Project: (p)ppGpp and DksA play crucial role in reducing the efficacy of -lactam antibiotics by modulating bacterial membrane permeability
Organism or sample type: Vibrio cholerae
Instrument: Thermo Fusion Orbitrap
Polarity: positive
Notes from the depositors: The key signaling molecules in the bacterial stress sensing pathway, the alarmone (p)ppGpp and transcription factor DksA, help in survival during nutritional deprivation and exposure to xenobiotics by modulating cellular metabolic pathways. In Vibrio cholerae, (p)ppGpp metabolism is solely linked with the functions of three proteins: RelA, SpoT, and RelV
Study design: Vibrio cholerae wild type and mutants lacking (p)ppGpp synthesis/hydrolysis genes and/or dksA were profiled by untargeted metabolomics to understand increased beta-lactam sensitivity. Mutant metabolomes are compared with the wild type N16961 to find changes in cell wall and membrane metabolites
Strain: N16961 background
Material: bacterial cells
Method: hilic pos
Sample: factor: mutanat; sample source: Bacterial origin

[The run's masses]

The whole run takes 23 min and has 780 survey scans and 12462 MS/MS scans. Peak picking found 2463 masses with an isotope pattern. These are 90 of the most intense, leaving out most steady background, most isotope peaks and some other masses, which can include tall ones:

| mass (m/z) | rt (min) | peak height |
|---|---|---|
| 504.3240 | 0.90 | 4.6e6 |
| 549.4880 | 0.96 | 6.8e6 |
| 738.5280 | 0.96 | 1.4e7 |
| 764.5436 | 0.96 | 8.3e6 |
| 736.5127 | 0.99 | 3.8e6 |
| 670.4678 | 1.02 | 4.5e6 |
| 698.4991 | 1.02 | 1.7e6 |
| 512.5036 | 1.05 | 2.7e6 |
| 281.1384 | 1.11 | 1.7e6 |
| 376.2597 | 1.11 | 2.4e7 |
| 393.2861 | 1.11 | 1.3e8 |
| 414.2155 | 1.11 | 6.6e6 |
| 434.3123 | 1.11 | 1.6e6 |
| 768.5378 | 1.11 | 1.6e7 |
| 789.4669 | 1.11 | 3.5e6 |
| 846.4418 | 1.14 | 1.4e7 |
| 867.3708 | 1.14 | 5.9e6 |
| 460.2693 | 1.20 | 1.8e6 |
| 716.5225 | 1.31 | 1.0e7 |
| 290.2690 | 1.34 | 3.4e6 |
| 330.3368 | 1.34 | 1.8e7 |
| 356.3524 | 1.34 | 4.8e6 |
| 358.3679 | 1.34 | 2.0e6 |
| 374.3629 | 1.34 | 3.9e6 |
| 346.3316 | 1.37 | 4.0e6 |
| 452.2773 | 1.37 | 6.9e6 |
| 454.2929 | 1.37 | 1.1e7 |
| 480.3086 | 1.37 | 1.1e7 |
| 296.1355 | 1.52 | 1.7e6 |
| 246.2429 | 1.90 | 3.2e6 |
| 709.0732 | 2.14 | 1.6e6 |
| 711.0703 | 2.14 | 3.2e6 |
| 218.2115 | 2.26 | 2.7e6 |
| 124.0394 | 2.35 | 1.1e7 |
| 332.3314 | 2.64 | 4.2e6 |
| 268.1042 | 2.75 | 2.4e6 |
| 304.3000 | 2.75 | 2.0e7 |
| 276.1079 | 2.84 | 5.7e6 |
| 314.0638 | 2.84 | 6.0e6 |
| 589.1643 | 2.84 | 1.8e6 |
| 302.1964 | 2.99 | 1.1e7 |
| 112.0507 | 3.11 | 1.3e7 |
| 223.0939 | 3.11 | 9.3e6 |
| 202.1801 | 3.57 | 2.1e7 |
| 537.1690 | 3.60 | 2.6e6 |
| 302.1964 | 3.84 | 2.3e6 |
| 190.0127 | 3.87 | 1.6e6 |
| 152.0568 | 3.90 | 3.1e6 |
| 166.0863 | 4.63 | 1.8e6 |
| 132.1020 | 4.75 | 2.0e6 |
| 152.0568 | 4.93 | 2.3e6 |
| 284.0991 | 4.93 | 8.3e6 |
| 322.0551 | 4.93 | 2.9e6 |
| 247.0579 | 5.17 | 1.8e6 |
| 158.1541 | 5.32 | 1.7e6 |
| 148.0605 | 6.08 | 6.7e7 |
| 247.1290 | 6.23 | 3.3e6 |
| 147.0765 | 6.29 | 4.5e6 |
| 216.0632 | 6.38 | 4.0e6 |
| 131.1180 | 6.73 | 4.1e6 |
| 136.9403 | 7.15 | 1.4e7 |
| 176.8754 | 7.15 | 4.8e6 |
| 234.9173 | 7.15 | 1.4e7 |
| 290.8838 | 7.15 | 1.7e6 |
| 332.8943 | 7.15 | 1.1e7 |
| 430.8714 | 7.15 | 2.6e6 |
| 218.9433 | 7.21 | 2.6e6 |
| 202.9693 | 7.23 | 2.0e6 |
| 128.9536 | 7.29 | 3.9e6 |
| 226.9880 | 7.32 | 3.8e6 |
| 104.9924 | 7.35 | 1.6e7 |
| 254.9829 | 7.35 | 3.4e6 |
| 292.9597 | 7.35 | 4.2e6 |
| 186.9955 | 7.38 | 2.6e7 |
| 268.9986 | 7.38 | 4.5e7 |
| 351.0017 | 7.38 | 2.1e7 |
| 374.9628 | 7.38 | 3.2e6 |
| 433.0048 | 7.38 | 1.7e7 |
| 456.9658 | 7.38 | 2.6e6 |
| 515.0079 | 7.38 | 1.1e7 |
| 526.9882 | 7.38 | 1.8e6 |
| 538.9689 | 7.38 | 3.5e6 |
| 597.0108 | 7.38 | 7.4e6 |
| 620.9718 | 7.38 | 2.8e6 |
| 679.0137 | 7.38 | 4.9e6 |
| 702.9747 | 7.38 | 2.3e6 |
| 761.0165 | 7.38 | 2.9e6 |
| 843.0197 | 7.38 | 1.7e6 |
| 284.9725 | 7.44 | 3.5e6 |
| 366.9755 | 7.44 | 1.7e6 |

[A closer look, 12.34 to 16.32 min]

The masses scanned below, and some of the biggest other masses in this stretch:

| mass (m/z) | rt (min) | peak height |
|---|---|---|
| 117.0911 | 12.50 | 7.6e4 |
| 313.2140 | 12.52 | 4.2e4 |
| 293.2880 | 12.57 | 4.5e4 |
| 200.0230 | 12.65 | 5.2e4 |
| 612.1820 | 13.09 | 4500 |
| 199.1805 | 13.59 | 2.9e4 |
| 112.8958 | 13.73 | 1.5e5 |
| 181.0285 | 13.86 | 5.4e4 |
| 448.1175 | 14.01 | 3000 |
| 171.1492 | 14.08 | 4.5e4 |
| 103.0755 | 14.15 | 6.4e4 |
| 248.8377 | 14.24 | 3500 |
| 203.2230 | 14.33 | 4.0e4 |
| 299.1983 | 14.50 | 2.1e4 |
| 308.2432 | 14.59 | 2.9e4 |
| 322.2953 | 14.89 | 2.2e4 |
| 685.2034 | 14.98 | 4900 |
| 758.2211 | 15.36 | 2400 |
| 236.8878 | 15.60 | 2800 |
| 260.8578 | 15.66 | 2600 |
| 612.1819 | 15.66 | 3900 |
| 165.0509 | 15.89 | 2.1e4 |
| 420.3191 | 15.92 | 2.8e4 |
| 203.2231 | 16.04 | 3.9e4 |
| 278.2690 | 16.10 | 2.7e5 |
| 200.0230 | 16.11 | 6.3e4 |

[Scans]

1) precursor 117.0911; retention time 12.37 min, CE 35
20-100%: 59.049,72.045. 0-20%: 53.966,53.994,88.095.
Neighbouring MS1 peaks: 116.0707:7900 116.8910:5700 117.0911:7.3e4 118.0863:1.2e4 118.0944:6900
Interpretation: Ion C6H13O2+, likely [M+H]+ of C6H12O2; structure open. Much of the strong signal is not assigned to this ion.

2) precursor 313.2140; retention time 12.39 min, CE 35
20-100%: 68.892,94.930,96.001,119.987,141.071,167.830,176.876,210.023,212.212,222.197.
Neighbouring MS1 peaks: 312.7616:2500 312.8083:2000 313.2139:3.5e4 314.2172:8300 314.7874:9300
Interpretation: Ion formula C16H34KO3+; adduct and structure open. This ion alone may not settle the call. Much of the strong signal is not assigned to this ion.

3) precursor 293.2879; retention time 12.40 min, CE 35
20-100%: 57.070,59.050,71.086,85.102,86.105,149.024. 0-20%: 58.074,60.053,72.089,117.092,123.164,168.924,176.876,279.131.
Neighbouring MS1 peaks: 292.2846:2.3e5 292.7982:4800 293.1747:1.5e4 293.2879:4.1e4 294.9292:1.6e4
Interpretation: Ion C16H38NO3+, likely [M+NH4]+ of C16H34O3; structure open. What was isolated is the M+1 isotope of that ion. Confidence 0.89.

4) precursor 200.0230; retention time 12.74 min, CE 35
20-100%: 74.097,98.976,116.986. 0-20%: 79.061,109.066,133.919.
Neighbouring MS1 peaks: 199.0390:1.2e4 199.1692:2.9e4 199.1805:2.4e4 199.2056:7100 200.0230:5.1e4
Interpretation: Reads as inorganic or metal-containing ion. A better scan would help confirm this. Confidence 0.78.

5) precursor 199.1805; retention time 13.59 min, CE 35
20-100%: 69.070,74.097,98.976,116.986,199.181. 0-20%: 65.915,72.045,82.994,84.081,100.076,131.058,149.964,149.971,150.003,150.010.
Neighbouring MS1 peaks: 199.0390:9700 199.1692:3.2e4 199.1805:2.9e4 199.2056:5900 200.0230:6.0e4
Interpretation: Ion formula probably C11H23N2O+. Much of the strong signal is not assigned to this ion. The spectrum may be mixed.

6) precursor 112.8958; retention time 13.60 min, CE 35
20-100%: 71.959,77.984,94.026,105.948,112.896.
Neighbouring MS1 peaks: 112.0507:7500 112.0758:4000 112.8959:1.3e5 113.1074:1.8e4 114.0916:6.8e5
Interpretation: Reads as inorganic or metal-containing ion. Confidence 0.65.

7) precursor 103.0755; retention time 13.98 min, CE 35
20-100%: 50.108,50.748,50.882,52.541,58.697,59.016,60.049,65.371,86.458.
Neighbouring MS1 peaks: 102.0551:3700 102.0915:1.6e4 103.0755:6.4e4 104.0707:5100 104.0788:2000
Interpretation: Ion formula C5H11O2+; adduct and structure open. A better scan would help confirm this. Much of the strong signal is not assigned to this ion.

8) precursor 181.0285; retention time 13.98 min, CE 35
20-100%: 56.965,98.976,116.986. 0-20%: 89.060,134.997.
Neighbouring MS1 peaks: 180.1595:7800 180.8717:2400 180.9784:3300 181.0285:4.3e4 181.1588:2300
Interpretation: Reads as inorganic or metal-containing ion. Confidence 0.80.

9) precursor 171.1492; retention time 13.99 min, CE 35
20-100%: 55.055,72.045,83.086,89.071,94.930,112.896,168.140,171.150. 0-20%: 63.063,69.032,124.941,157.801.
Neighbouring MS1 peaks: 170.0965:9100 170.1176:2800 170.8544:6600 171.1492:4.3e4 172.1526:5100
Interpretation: Assigned ions: 89.071 C3H9N2O+, 83.086 C6H11+, 72.045 C3H6NO+, 55.055 C4H7+. Tentatively 3-Cyclohexyl-1,1-dimethylurea, CN(C)C(=O)NC1CCCCC1 (C9H18N2O, [M+H]+). Confidence 0.59.
Possible structures for C9H18N2O [M+H]+ (probability): 3-Cyclohexyl-1,1-dimethylurea, CN(C)C(=O)NC1CCCCC1, p=59% | N,N,4,4,6-pentamethyl-5,6-dihydro-1,3-oxazin-2-amine, CC1CC(C)(C)N=C(N(C)C)O1, p=5% | other, p=36%

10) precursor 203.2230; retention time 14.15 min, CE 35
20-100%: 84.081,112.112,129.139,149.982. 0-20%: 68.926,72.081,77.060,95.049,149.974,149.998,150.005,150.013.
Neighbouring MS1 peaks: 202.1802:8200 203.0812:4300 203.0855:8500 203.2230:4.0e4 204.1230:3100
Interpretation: Assigned ions: 129.139 C7H17N2+, 84.081 C5H10N+, 72.081 C4H10N+. Ion C10H27N4+, likely [M+H]+ of C10H26N4; structure open. Much of the strong signal is not assigned to this ion.

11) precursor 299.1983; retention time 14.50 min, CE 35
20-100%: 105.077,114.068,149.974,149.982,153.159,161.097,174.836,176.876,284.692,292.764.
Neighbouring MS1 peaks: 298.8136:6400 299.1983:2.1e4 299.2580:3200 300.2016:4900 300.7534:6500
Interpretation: Ion formula C15H32KO3+; adduct and structure open. This ion alone may not settle the call. Much of the strong signal is not assigned to this ion.

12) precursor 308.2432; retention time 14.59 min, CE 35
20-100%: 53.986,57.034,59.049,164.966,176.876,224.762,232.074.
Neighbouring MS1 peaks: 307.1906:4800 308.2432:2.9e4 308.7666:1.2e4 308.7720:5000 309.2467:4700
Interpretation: Ion formula probably C15H34NO5+. This ion alone may not settle the call. Much of the strong signal is not assigned to this ion.

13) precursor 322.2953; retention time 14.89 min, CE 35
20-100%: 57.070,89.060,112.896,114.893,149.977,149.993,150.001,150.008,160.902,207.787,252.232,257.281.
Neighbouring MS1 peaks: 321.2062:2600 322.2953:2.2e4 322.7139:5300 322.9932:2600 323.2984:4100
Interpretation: No annotation.

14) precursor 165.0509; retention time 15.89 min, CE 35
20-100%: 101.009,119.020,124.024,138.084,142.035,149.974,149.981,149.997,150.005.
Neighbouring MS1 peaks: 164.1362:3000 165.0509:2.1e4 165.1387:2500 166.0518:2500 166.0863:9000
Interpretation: Probably not a sample metabolite as such: magnesium adduct ion, MgC6H9N2O2+. Confidence 0.65.

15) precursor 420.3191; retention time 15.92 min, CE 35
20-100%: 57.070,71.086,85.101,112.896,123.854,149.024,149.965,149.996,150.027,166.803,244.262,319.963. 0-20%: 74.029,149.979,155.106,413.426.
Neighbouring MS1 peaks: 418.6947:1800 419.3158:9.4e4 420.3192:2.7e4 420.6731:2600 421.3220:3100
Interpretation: Ion formula C26H43O4+; adduct and structure open. What was isolated is the M+1 isotope of that ion.

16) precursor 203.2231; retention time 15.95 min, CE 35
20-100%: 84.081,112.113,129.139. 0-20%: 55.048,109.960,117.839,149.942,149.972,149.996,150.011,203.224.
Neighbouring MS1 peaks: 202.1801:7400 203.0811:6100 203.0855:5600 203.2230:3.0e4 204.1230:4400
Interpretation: Ion formula C10H27N4+; adduct and structure open. A better scan would help confirm this. Much of the strong signal is not assigned to this ion.

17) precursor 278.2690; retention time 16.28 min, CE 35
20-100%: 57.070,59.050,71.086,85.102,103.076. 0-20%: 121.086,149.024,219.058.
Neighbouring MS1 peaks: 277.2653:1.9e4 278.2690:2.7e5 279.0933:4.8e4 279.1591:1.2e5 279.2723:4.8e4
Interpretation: Assigned ions: 103.076 C5H11O2+, 59.050 C3H7O+. [M+NH4]+ of C15H32O3; a weak lead is 1-[2-(2-methoxyethoxy)ethoxy]decane, CCCCCCCCCCOCCOCCOC or something close to it. Confidence 0.52. Class: Organooxygen compounds.

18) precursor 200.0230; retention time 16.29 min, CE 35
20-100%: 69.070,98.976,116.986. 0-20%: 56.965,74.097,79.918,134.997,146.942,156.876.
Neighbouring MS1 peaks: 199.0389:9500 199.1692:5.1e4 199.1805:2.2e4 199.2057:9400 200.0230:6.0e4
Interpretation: Reads as inorganic or metal-containing ion. Confidence 0.80.

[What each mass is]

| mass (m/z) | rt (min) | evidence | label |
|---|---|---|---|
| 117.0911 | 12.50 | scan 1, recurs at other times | probably C6H12O2 [M+H]+ (the spectrum may be mixed) (perhaps background, or a peak's tail) |
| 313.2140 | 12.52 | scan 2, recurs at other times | probably C16H34KO3+ (the spectrum may be mixed) (perhaps background, or a peak's tail) |
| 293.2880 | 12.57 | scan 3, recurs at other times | perhaps an isotope peak of C16H38NO3+ (perhaps background, or a peak's tail) |
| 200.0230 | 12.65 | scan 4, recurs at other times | probably an inorganic or metal-containing ion (perhaps background, or a peak's tail) |
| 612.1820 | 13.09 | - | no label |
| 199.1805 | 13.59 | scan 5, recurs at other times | tentatively C11H23N2O+ (the spectrum may be mixed) (perhaps background, or a peak's tail) |
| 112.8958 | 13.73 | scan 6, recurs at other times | probably an inorganic or metal-containing ion (perhaps background, or a peak's tail) |
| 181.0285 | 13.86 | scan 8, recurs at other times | probably an inorganic or metal-containing ion (perhaps background, or a peak's tail) |
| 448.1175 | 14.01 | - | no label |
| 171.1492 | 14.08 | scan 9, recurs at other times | tentatively 3-Cyclohexyl-1,1-dimethylurea, C9H18N2O [M+H]+ (perhaps background, or a peak's tail) |
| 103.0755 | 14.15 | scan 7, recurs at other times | probably C5H11O2+ (the spectrum may be mixed) (perhaps background, or a peak's tail) |
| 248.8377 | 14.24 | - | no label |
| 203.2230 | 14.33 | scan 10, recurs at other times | probably C10H26N4 [M+H]+ (the spectrum may be mixed) (perhaps background, or a peak's tail) |
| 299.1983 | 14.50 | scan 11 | probably C15H32KO3+ (the spectrum may be mixed) |
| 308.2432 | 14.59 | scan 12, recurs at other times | tentatively C15H34NO5+ (the spectrum may be mixed) (perhaps background, or a peak's tail) |
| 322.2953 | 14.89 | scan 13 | no label |
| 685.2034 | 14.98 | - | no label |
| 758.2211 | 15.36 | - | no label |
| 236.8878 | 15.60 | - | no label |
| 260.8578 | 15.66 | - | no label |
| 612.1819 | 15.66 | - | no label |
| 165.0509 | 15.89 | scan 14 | probably a magnesium adduct ion |
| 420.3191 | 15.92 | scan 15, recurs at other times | perhaps an isotope peak of C26H43O4+ (perhaps background, or a peak's tail) |
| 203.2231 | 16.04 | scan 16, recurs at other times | probably C10H27N4+ (the spectrum may be mixed) (perhaps background, or a peak's tail) |
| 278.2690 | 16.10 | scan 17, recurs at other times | tentatively 1-[2-(2-methoxyethoxy)ethoxy]decane or an isomer, C15H32O3 [M+NH4]+, usually a lab contaminant (perhaps background, or a peak's tail) |
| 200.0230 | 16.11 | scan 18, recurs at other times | probably an inorganic or metal-containing ion (perhaps background, or a peak's tail) |